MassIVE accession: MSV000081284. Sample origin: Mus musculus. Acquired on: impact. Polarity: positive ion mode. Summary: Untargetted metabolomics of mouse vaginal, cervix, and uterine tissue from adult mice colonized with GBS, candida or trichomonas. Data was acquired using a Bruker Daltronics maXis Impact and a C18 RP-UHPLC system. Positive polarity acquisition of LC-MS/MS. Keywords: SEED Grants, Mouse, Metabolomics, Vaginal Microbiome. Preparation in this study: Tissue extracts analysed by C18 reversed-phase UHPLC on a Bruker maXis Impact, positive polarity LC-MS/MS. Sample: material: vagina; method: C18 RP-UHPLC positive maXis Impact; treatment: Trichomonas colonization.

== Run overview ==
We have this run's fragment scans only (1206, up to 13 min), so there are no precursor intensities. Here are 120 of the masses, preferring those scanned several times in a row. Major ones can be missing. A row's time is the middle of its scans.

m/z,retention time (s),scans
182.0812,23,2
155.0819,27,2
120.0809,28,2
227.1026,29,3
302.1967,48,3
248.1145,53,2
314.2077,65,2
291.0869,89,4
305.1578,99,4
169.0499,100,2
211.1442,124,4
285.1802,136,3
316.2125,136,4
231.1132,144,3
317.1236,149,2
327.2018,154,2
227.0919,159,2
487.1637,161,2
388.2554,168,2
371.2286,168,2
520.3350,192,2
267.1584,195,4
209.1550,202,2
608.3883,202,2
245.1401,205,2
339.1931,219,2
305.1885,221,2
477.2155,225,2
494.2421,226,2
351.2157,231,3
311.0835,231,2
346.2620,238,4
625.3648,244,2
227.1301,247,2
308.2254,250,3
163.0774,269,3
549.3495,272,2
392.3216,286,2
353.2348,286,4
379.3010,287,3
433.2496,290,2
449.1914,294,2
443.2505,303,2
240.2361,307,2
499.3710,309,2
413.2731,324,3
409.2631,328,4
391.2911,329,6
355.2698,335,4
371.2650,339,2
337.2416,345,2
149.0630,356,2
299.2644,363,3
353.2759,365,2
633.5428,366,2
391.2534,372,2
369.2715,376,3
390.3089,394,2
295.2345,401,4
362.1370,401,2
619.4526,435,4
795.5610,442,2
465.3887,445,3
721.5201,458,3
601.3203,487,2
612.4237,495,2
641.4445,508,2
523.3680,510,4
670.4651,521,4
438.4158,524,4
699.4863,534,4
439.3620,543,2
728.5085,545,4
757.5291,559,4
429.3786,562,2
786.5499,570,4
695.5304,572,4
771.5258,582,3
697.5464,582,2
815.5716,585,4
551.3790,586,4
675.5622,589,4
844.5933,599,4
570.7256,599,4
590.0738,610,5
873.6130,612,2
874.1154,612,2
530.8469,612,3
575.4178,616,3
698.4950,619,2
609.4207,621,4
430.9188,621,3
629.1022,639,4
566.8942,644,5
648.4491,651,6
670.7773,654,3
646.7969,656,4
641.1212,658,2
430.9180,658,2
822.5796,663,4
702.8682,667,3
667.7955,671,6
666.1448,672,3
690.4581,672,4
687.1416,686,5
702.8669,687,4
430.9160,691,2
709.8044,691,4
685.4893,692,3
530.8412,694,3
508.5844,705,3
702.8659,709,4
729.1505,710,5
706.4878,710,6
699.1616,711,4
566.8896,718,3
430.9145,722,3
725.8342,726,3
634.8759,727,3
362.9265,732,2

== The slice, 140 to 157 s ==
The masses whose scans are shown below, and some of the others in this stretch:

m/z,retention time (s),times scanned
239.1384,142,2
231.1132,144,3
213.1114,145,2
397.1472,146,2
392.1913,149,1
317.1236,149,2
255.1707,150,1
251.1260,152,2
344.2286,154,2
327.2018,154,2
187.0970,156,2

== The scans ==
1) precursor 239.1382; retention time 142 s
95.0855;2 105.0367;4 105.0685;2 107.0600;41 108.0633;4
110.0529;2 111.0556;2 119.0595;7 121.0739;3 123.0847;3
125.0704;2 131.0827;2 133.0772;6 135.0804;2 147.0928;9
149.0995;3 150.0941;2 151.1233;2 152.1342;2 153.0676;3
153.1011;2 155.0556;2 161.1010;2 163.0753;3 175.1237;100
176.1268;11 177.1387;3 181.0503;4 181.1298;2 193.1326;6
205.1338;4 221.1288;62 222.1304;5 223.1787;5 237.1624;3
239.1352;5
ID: C12H19N2O3+; most likely C12H18N2O3 as [M+H]+. No structure assigned. Estimated probability 0.96.
Peaks:
- m/z 107.0600 C6H7N2+
- m/z 133.0772 C8H9N2+
- m/z 147.0928 C9H11N2+ loss of C3H8O3
- m/z 175.1237 C11H15N2+ loss of CH2O2 + H2O
- m/z 221.1288 C12H17N2O2+ loss of H2O

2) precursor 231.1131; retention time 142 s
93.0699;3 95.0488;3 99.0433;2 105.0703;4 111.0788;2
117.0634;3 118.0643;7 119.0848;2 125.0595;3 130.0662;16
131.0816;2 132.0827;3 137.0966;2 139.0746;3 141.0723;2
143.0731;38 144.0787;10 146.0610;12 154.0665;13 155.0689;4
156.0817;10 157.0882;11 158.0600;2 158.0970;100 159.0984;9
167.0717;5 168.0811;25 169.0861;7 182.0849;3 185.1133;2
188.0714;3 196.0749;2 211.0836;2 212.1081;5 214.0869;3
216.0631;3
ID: Tetrahydroharman-3-carboxylic acid, C13H14N2O2, [M+H]+, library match (level 2). SMILES CC1NC(C(=O)O)Cc2c1[nH]c1ccccc21. Belongs to Harmala alkaloids.
Peaks:
- m/z 130.0662 C9H8N+ indolylmethyl (quinolinium)
- m/z 143.0731 C10H9N+•
- m/z 146.0610 C9H8NO+ loss of C4H7NO
- m/z 156.0817 C11H10N+ loss of C2H5NO2
- m/z 157.0882 C11H11N+•
- m/z 158.0970 C11H12N+ loss of C2H3NO2
- m/z 168.0811 C12H10N+ loss of CH5NO2
- m/z 188.0714 C11H10NO2+ loss of C2H5N
- m/z 214.0869 C13H12NO2+ loss of NH3

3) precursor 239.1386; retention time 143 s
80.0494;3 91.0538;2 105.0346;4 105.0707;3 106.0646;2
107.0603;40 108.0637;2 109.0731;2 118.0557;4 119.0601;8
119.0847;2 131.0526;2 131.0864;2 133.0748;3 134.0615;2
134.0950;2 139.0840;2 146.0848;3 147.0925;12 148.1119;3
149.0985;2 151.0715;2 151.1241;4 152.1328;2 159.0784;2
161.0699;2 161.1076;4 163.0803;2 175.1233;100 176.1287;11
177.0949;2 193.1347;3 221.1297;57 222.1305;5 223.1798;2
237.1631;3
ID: C12H19N2O3+; most likely C12H18N2O3 as [M+H]+. No structure assigned. Estimated probability 0.97.
Peaks:
- m/z 107.0603 C6H7N2+
- m/z 119.0601 C7H7N2+
- m/z 147.0925 C9H11N2+ loss of C3H8O3
- m/z 151.1241 C9H15N2+ loss of C3H4O3
- m/z 175.1233 C11H15N2+ loss of CH2O2 + H2O
- m/z 221.1297 C12H17N2O2+ loss of H2O

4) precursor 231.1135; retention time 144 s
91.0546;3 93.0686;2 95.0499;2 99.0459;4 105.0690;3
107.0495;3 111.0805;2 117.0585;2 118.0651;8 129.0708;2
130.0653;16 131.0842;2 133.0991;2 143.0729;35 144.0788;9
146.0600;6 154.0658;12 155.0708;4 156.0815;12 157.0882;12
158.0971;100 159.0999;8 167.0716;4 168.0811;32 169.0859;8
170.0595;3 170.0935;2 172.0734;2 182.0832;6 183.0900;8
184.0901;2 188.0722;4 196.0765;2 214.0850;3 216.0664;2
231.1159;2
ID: C13H14N2O2, seen as [M+H]+. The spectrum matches Tetrahydroharman-3-carboxylic acid, CC1NC(C(=O)O)Cc2c1[nH]c1ccccc21 (MSI level 2).
Peaks:
- m/z 118.0651 C8H8N+
- m/z 130.0653 C9H8N+ indolylmethyl (quinolinium)
- m/z 143.0729 C10H9N+•
- m/z 146.0600 C9H8NO+ loss of C4H7NO
- m/z 154.0658 C11H8N+ loss of C2H7NO2
- m/z 156.0815 C11H10N+ loss of C2H5NO2
- m/z 157.0882 C11H11N+•
- m/z 158.0971 C11H12N+ loss of C2H3NO2
- m/z 168.0811 C12H10N+ loss of CH5NO2
- m/z 196.0765 C13H10NO+ loss of H2O + NH3
- m/z 231.1159 C13H15N2O2+ precursor

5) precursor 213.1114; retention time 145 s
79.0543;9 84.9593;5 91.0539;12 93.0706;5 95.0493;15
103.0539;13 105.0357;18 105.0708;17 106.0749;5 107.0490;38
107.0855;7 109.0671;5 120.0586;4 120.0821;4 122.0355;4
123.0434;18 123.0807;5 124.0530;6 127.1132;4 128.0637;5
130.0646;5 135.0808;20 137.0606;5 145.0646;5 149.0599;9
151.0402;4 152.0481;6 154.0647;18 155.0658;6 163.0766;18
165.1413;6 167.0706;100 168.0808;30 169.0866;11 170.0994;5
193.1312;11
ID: C11H17O4+; most likely C11H16O4 as [M+H]+. No structure assigned. Estimated probability 0.93. Class: Phenols.
Peaks:
- m/z 79.0543 C6H7+
- m/z 91.0539 C7H7+
- m/z 93.0706 C7H9+
- m/z 95.0493 C6H7O+
- m/z 103.0539 C8H7+
- m/z 105.0708 C8H9+
- m/z 107.0490 C7H7O+
- m/z 107.0855 C8H11+
- m/z 123.0434 C7H7O2+ loss of C4H10O2
- m/z 123.0807 C8H11O+ loss of C3H6O3
- m/z 135.0808 C9H11O+ loss of C2H6O3
- m/z 137.0606 C8H9O2+ loss of C3H8O2
- m/z 145.0646 C10H9O+
- m/z 149.0599 C9H9O2+
- m/z 151.0402 C8H7O3+
- m/z 163.0766 C10H11O2+
- m/z 167.0706 C9H11O3+ loss of C2H6O

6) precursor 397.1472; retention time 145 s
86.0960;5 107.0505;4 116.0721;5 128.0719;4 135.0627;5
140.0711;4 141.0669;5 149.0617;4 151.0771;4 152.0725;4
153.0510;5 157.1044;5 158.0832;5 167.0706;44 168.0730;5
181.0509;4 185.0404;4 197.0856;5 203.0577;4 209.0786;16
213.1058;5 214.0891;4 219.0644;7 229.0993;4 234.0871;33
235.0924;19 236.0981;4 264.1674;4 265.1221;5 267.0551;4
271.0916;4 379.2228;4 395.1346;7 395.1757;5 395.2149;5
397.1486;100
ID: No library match. No confident formula. Small ions: 140.0711 C7H10NO2+, 86.0960 C5H12N+.

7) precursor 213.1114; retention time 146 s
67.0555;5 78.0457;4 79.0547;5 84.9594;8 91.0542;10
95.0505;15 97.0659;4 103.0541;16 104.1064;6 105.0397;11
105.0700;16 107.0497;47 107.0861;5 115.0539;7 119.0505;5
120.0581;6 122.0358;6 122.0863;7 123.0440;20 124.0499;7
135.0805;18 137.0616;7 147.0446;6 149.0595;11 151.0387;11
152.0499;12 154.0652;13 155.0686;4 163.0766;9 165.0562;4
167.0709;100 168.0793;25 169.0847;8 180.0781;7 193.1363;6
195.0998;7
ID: C11H17O4+; most likely C11H16O4 as [M+H]+. No structure assigned. Estimated probability 0.96. Class: Phenols.
Peaks:
- m/z 79.0547 C6H7+
- m/z 91.0542 C7H7+
- m/z 97.0659 C6H9O+
- m/z 103.0541 C8H7+
- m/z 105.0700 C8H9+
- m/z 107.0497 C7H7O+
- m/z 107.0861 C8H11+
- m/z 115.0539 C9H7+
- m/z 123.0440 C7H7O2+ loss of C4H10O2
- m/z 135.0805 C9H11O+ loss of C2H6O3
- m/z 147.0446 C9H7O2+
- m/z 149.0595 C9H9O2+
- m/z 151.0387 C8H7O3+
- m/z 163.0766 C10H11O2+
- m/z 167.0709 C9H11O3+ loss of C2H6O
- m/z 168.0793 C9H12O3+•

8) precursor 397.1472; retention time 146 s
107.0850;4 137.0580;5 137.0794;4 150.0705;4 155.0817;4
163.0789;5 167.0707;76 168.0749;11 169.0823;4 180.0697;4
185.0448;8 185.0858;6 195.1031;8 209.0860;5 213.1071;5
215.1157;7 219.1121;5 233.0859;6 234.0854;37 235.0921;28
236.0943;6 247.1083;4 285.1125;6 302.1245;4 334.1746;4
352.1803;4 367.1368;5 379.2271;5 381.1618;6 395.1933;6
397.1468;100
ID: Ion formula C17H26NaO9+; adduct and structure open. Another ion of the same compound would help confirm this.

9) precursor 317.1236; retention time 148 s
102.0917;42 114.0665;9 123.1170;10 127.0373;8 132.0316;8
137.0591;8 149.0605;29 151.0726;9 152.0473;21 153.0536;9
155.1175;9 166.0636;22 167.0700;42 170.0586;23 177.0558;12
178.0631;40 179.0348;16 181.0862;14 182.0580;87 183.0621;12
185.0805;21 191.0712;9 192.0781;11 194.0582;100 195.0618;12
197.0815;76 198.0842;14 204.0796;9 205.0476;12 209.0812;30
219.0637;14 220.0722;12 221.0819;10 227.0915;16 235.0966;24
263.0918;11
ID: C14H21O8+; most likely C14H20O8 as [M+H]+. No structure assigned. Estimated probability 0.92.
Peaks:
- m/z 123.1170 C9H15+
- m/z 137.0591 C8H9O2+
- m/z 149.0605 C9H9O2+
- m/z 152.0473 C8H8O3+•
- m/z 166.0636 C9H10O3+•
- m/z 167.0700 C9H11O3+
- m/z 170.0586 C8H10O4+•
- m/z 178.0631 C10H10O3+•
- m/z 181.0862 C10H13O3+
- m/z 182.0580 C9H10O4+•
- m/z 185.0805 C9H13O4+
- m/z 191.0712 C11H11O3+
- m/z 192.0781 C11H12O3+•
- m/z 194.0582 C10H10O4+•
- m/z 197.0815 C10H13O4+
- m/z 209.0812 C11H13O4+
- m/z 221.0819 C12H13O4+
- m/z 227.0915 C11H15O5+ loss of C3H6O3
- m/z 235.0966 C13H15O4+
- m/z 263.0918 C14H15O5+ loss of 3 H2O

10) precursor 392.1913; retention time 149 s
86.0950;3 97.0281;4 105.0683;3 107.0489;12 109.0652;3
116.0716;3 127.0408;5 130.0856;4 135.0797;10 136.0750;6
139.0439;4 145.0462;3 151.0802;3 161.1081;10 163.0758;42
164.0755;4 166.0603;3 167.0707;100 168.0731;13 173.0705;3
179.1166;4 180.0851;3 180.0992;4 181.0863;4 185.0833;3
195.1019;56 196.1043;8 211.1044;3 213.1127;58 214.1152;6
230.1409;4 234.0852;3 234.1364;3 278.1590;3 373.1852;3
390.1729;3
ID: Tentatively Dihydrosyringin, COc1cc(CCCO)cc(OC)c1OC1OC(CO)C(O)C(O)C1O or a related isomer (C17H26O9, [M+NH4]+). Estimated probability 0.58. Class: Organooxygen compounds.
Peaks:
- m/z 107.0489 C7H7O+
- m/z 135.0797 C9H11O+
- m/z 163.0758 C10H11O2+
- m/z 167.0707 C9H11O3+
- m/z 181.0863 C10H13O3+
- m/z 195.1019 C11H15O3+
- m/z 213.1127 C11H17O4+

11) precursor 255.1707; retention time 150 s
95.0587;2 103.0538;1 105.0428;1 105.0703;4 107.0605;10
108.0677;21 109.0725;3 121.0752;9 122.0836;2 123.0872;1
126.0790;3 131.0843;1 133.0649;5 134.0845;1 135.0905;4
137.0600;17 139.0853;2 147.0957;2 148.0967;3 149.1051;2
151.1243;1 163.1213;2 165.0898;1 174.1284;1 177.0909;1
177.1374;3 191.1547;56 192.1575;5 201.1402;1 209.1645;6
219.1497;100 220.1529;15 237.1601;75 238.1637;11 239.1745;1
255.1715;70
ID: Ion formula C13H23N2O3+; adduct and structure open. Estimated probability 0.98.
Peaks:
- m/z 105.0703 C8H9+
- m/z 107.0605 C6H7N2+
- m/z 108.0677 C6H8N2+•
- m/z 133.0649 C9H9O+
- m/z 137.0600 C8H9O2+
- m/z 191.1547 C12H19N2+ loss of CH2O2 + H2O
- m/z 209.1645 C12H21N2O+ loss of CH2O2
- m/z 219.1497 C13H19N2O+ loss of 2 H2O
- m/z 237.1601 C13H21N2O2+ loss of H2O
- m/z 255.1715 C13H23N2O3+ precursor

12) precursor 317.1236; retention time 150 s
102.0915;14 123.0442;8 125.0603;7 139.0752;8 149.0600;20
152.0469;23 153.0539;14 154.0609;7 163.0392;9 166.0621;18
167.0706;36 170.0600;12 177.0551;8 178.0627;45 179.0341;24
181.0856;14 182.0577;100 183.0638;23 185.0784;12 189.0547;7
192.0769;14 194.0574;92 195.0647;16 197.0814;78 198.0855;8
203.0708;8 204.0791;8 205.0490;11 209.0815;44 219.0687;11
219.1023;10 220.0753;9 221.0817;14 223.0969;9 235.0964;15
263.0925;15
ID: C14H21O8+; most likely C14H20O8 as [M+H]+. No structure assigned. Estimated probability 0.94.
Peaks:
- m/z 123.0442 C7H7O2+
- m/z 125.0603 C7H9O2+
- m/z 139.0752 C8H11O2+
- m/z 149.0600 C9H9O2+
- m/z 152.0469 C8H8O3+•
- m/z 163.0392 C9H7O3+
- m/z 166.0621 C9H10O3+•
- m/z 167.0706 C9H11O3+
- m/z 178.0627 C10H10O3+•
- m/z 181.0856 C10H13O3+
- m/z 182.0577 C9H10O4+•
- m/z 189.0547 C11H9O3+
- m/z 194.0574 C10H10O4+•
- m/z 195.0647 C10H11O4+
- m/z 197.0814 C10H13O4+
- m/z 203.0708 C12H11O3+
- m/z 205.0490 C11H9O4+
- m/z 209.0815 C11H13O4+
- m/z 219.1023 C13H15O3+
- m/z 221.0817 C12H13O4+
- m/z 223.0969 C12H15O4+ loss of C2H6O4
- m/z 235.0964 C13H15O4+
- m/z 263.0925 C14H15O5+ loss of 3 H2O

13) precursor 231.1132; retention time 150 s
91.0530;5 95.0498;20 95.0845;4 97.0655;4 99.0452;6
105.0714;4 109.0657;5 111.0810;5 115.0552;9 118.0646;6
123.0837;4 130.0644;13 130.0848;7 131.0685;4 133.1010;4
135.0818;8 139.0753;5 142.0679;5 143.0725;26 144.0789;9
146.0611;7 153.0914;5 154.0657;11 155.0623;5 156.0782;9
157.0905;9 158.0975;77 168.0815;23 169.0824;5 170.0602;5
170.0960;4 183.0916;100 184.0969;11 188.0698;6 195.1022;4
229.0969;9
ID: Likely Tetrahydroharman-3-carboxylic acid, CC1NC(C(=O)O)Cc2c1[nH]c1ccccc21 (C13H14N2O2, [M+H]+). Estimated probability 0.72.
Peaks:
- m/z 95.0498 C6H7O+
- m/z 97.0655 C6H9O+
- m/z 99.0452 C5H7O2+
- m/z 109.0657 C7H9O+
- m/z 111.0810 C7H11O+
- m/z 115.0552 C9H7+
- m/z 118.0646 C8H8N+
- m/z 130.0644 C9H8N+ indolylmethyl (quinolinium)
- m/z 139.0753 C8H11O2+ loss of C5H4N2
- m/z 143.0725 C10H9N+•
- m/z 146.0611 C9H8NO+ loss of C4H7NO
- m/z 153.0914 C9H13O2+ loss of C4H2N2
- m/z 154.0657 C11H8N+ loss of C2H7NO2
- m/z 158.0975 C11H12N+ loss of C2H3NO2
- m/z 168.0815 C12H10N+ loss of CH5NO2
- m/z 170.0602 C11H8NO+ loss of C2H7NO
- m/z 183.0916 C12H11N2+ loss of CH4O2
Ranked candidates for C13H14N2O2 [M+H]+:
- Tetrahydroharman-3-carboxylic acid, CC1NC(C(=O)O)Cc2c1[nH]c1ccccc21, p=0.72
- CC1NCC(C(=O)O)c2c1[nH]c1ccccc21, p=0.07
- not listed, p=0.21

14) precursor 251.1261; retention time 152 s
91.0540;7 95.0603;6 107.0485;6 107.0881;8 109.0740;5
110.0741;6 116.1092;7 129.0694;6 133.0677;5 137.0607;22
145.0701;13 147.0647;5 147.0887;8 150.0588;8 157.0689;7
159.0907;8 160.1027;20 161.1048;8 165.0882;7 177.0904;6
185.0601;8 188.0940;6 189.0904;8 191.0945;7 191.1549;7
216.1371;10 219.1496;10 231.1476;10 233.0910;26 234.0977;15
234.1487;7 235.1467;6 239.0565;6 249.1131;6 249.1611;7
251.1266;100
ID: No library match. No confident formula. Small ions: 129.0694 C10H9+, 95.0603 C5H7N2+, 91.0540 C7H7+.

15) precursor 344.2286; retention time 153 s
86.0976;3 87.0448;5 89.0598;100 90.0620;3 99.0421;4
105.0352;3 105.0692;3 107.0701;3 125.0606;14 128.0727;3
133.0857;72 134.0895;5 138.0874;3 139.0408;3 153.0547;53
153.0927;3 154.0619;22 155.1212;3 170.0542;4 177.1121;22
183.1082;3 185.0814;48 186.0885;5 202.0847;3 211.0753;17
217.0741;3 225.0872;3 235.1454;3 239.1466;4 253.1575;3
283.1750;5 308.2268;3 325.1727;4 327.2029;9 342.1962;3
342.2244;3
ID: Likely heptaethylene glycol, OCCOCCOCCOCCOCCOCCOCCO (C14H30O8, [M+NH4]+). Estimated probability 0.82. Class: Organooxygen compounds.
Peaks:
- m/z 87.0448 C4H7O2+
- m/z 89.0598 C4H9O2+
- m/z 125.0606 C7H9O2+
- m/z 133.0857 C6H13O3+
- m/z 153.0547 C8H9O3+
- m/z 154.0619 C8H10O3+•
- m/z 177.1121 C8H17O4+
- m/z 185.0814 C9H13O4+
- m/z 283.1750 C12H27O7+ loss of C2H7NO
- m/z 327.2029 C14H31O8+ loss of NH3
Ranked candidates for C14H30O8 [M+NH4]+:
- heptaethylene glycol, OCCOCCOCCOCCOCCOCCOCCO, p=0.82
- not listed, p=0.18

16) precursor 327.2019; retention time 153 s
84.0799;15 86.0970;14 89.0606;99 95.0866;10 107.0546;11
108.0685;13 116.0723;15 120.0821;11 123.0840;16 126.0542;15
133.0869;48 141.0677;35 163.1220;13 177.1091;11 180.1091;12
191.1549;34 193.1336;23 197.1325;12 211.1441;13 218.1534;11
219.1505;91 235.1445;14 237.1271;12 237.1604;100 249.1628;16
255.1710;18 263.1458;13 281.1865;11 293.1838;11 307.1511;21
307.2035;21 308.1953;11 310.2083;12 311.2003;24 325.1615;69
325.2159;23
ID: Appears at about the same time as scan 15, and the two masses fit one molecule, C14H30O8, as [M+NH4]+ there and [M+H]+ here. Without that clue: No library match. No confident formula. Small ions: 133.0869 C6H13O3+, 86.0970 C5H12N+.

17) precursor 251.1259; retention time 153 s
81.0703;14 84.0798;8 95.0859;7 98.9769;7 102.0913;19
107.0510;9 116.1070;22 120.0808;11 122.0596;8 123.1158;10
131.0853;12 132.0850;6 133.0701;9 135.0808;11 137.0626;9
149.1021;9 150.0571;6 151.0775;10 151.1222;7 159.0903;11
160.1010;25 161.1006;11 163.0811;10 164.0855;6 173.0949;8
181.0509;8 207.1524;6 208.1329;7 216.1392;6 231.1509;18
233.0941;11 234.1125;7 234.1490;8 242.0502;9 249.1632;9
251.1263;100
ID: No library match. No confident formula. Small ions: 131.0853 C10H11+, 120.0808 C8H10N+, 116.1070 C6H14NO+, 95.0859 C7H11+, 81.0703 C6H9+.

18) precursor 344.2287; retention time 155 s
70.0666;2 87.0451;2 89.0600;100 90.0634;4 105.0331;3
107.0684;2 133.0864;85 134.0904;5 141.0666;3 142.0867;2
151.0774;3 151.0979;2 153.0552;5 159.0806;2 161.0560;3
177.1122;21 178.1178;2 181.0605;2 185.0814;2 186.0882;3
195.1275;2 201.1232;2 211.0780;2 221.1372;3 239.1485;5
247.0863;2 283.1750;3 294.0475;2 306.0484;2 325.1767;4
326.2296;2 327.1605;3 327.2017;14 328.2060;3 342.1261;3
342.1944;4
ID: C14H30O8, seen as [M+NH4]+; assigned to heptaethylene glycol, OCCOCCOCCOCCOCCOCCOCCO. Estimated probability 0.93. Class: Organooxygen compounds.
Peaks:
- m/z 89.0600 C4H9O2+
- m/z 133.0864 C6H13O3+
- m/z 153.0552 C8H9O3+
- m/z 177.1122 C8H17O4+
- m/z 239.1485 C10H23O6+
- m/z 327.2017 C14H31O8+ loss of NH3
Ranked candidates for C14H30O8 [M+NH4]+:
- heptaethylene glycol, OCCOCCOCCOCCOCCOCCOCCO, p=0.93
- not listed, p=0.07

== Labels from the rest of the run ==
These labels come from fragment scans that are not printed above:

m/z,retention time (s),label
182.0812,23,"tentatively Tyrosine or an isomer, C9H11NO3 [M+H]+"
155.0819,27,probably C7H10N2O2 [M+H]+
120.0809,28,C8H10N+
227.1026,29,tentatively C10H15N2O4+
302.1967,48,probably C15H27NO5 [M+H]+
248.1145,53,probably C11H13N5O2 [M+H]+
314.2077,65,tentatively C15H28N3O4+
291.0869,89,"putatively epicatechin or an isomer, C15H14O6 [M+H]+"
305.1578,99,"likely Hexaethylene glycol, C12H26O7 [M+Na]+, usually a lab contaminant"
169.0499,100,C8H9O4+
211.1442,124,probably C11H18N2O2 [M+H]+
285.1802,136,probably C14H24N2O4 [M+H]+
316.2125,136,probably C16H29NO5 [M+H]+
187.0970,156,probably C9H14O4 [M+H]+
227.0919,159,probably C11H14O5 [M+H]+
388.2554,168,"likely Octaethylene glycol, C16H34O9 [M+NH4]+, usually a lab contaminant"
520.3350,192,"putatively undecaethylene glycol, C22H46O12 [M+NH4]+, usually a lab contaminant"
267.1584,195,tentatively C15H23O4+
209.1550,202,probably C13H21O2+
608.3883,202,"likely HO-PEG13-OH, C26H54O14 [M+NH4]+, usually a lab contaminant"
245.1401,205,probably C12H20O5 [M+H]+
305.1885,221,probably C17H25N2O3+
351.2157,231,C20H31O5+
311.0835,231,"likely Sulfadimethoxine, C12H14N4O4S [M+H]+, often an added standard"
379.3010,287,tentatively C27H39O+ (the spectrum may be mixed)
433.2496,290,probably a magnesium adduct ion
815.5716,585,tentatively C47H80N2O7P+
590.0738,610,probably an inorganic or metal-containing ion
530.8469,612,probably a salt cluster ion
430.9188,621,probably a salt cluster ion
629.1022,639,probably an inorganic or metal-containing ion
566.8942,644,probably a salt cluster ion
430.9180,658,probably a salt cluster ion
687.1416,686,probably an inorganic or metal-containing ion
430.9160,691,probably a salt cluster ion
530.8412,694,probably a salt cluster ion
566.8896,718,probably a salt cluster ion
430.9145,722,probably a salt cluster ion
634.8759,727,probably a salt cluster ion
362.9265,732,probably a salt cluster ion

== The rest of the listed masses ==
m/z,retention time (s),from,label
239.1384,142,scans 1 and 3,probably C12H18N2O3 [M+H]+
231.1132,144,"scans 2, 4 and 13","putatively Tetrahydroharman-3-carboxylic acid, C13H14N2O2 [M+H]+"
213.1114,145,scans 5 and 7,probably C11H16O4 [M+H]+
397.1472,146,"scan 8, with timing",probably [M+Na]+ of the molecule that gives 392.1913 (tentatively Dihydrosyringin or an isomer)
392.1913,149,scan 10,"tentatively Dihydrosyringin or an isomer, C17H26O9 [M+NH4]+"
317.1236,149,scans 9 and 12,probably C14H20O8 [M+H]+
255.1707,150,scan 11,C13H23N2O3+
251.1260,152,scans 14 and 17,unlabelled
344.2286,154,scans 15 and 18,"likely heptaethylene glycol, C14H30O8 [M+NH4]+, usually a lab contaminant"
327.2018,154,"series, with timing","probably [M+H]+ of the molecule that gives 344.2286 (likely heptaethylene glycol), usually a lab contaminant"
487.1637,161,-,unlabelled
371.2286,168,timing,"probably [M+H]+ of the molecule that gives 388.2554 (likely Octaethylene glycol), usually a lab contaminant"
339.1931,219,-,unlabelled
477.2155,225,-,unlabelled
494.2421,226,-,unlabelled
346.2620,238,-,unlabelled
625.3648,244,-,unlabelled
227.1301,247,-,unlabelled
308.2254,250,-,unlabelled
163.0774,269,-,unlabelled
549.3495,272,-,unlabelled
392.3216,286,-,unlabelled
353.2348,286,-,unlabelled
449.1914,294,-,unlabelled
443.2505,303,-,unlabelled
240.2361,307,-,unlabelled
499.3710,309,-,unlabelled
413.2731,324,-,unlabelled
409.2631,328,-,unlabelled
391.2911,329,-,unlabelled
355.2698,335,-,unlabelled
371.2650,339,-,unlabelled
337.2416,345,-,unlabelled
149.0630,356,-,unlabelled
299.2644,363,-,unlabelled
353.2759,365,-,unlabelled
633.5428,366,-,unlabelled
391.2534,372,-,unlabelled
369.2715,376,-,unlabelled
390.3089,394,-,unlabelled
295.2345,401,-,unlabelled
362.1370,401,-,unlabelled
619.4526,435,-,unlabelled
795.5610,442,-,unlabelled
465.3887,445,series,"probably an ethoxylated polymer, one of a series with steps of C2H4O"
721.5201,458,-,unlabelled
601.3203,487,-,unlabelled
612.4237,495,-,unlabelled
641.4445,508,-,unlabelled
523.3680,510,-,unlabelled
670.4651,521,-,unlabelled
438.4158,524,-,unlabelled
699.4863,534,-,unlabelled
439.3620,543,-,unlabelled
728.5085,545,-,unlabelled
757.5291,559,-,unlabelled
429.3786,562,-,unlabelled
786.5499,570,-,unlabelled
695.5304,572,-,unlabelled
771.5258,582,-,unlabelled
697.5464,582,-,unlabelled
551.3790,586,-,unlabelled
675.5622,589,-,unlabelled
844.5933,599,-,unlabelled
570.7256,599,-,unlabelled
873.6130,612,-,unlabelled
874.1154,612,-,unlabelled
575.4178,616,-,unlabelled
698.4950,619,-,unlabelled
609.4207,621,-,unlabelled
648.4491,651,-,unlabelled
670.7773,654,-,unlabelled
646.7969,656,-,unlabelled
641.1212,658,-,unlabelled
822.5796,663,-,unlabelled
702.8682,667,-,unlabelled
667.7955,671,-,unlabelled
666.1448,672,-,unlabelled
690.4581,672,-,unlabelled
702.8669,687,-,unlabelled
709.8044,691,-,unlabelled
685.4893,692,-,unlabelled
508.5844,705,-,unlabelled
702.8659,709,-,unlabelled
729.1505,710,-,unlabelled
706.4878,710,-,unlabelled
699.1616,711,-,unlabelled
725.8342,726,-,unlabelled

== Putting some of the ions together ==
- At 149 s, 2 masses probably come from one molecule, tentatively Dihydrosyringin or an isomer (C17H26O9): 392.1913 [M+NH4]+ and 397.1472 [M+Na]+.
- At 154 s, 2 masses probably come from one molecule, likely heptaethylene glycol (C14H30O8), usually a lab contaminant: 344.2286 [M+NH4]+ and 327.2018 [M+H]+.
- At 168 s, 2 masses probably come from one molecule, likely Octaethylene glycol (C16H34O9), usually a lab contaminant: 388.2554 [M+NH4]+ and 371.2286 [M+H]+.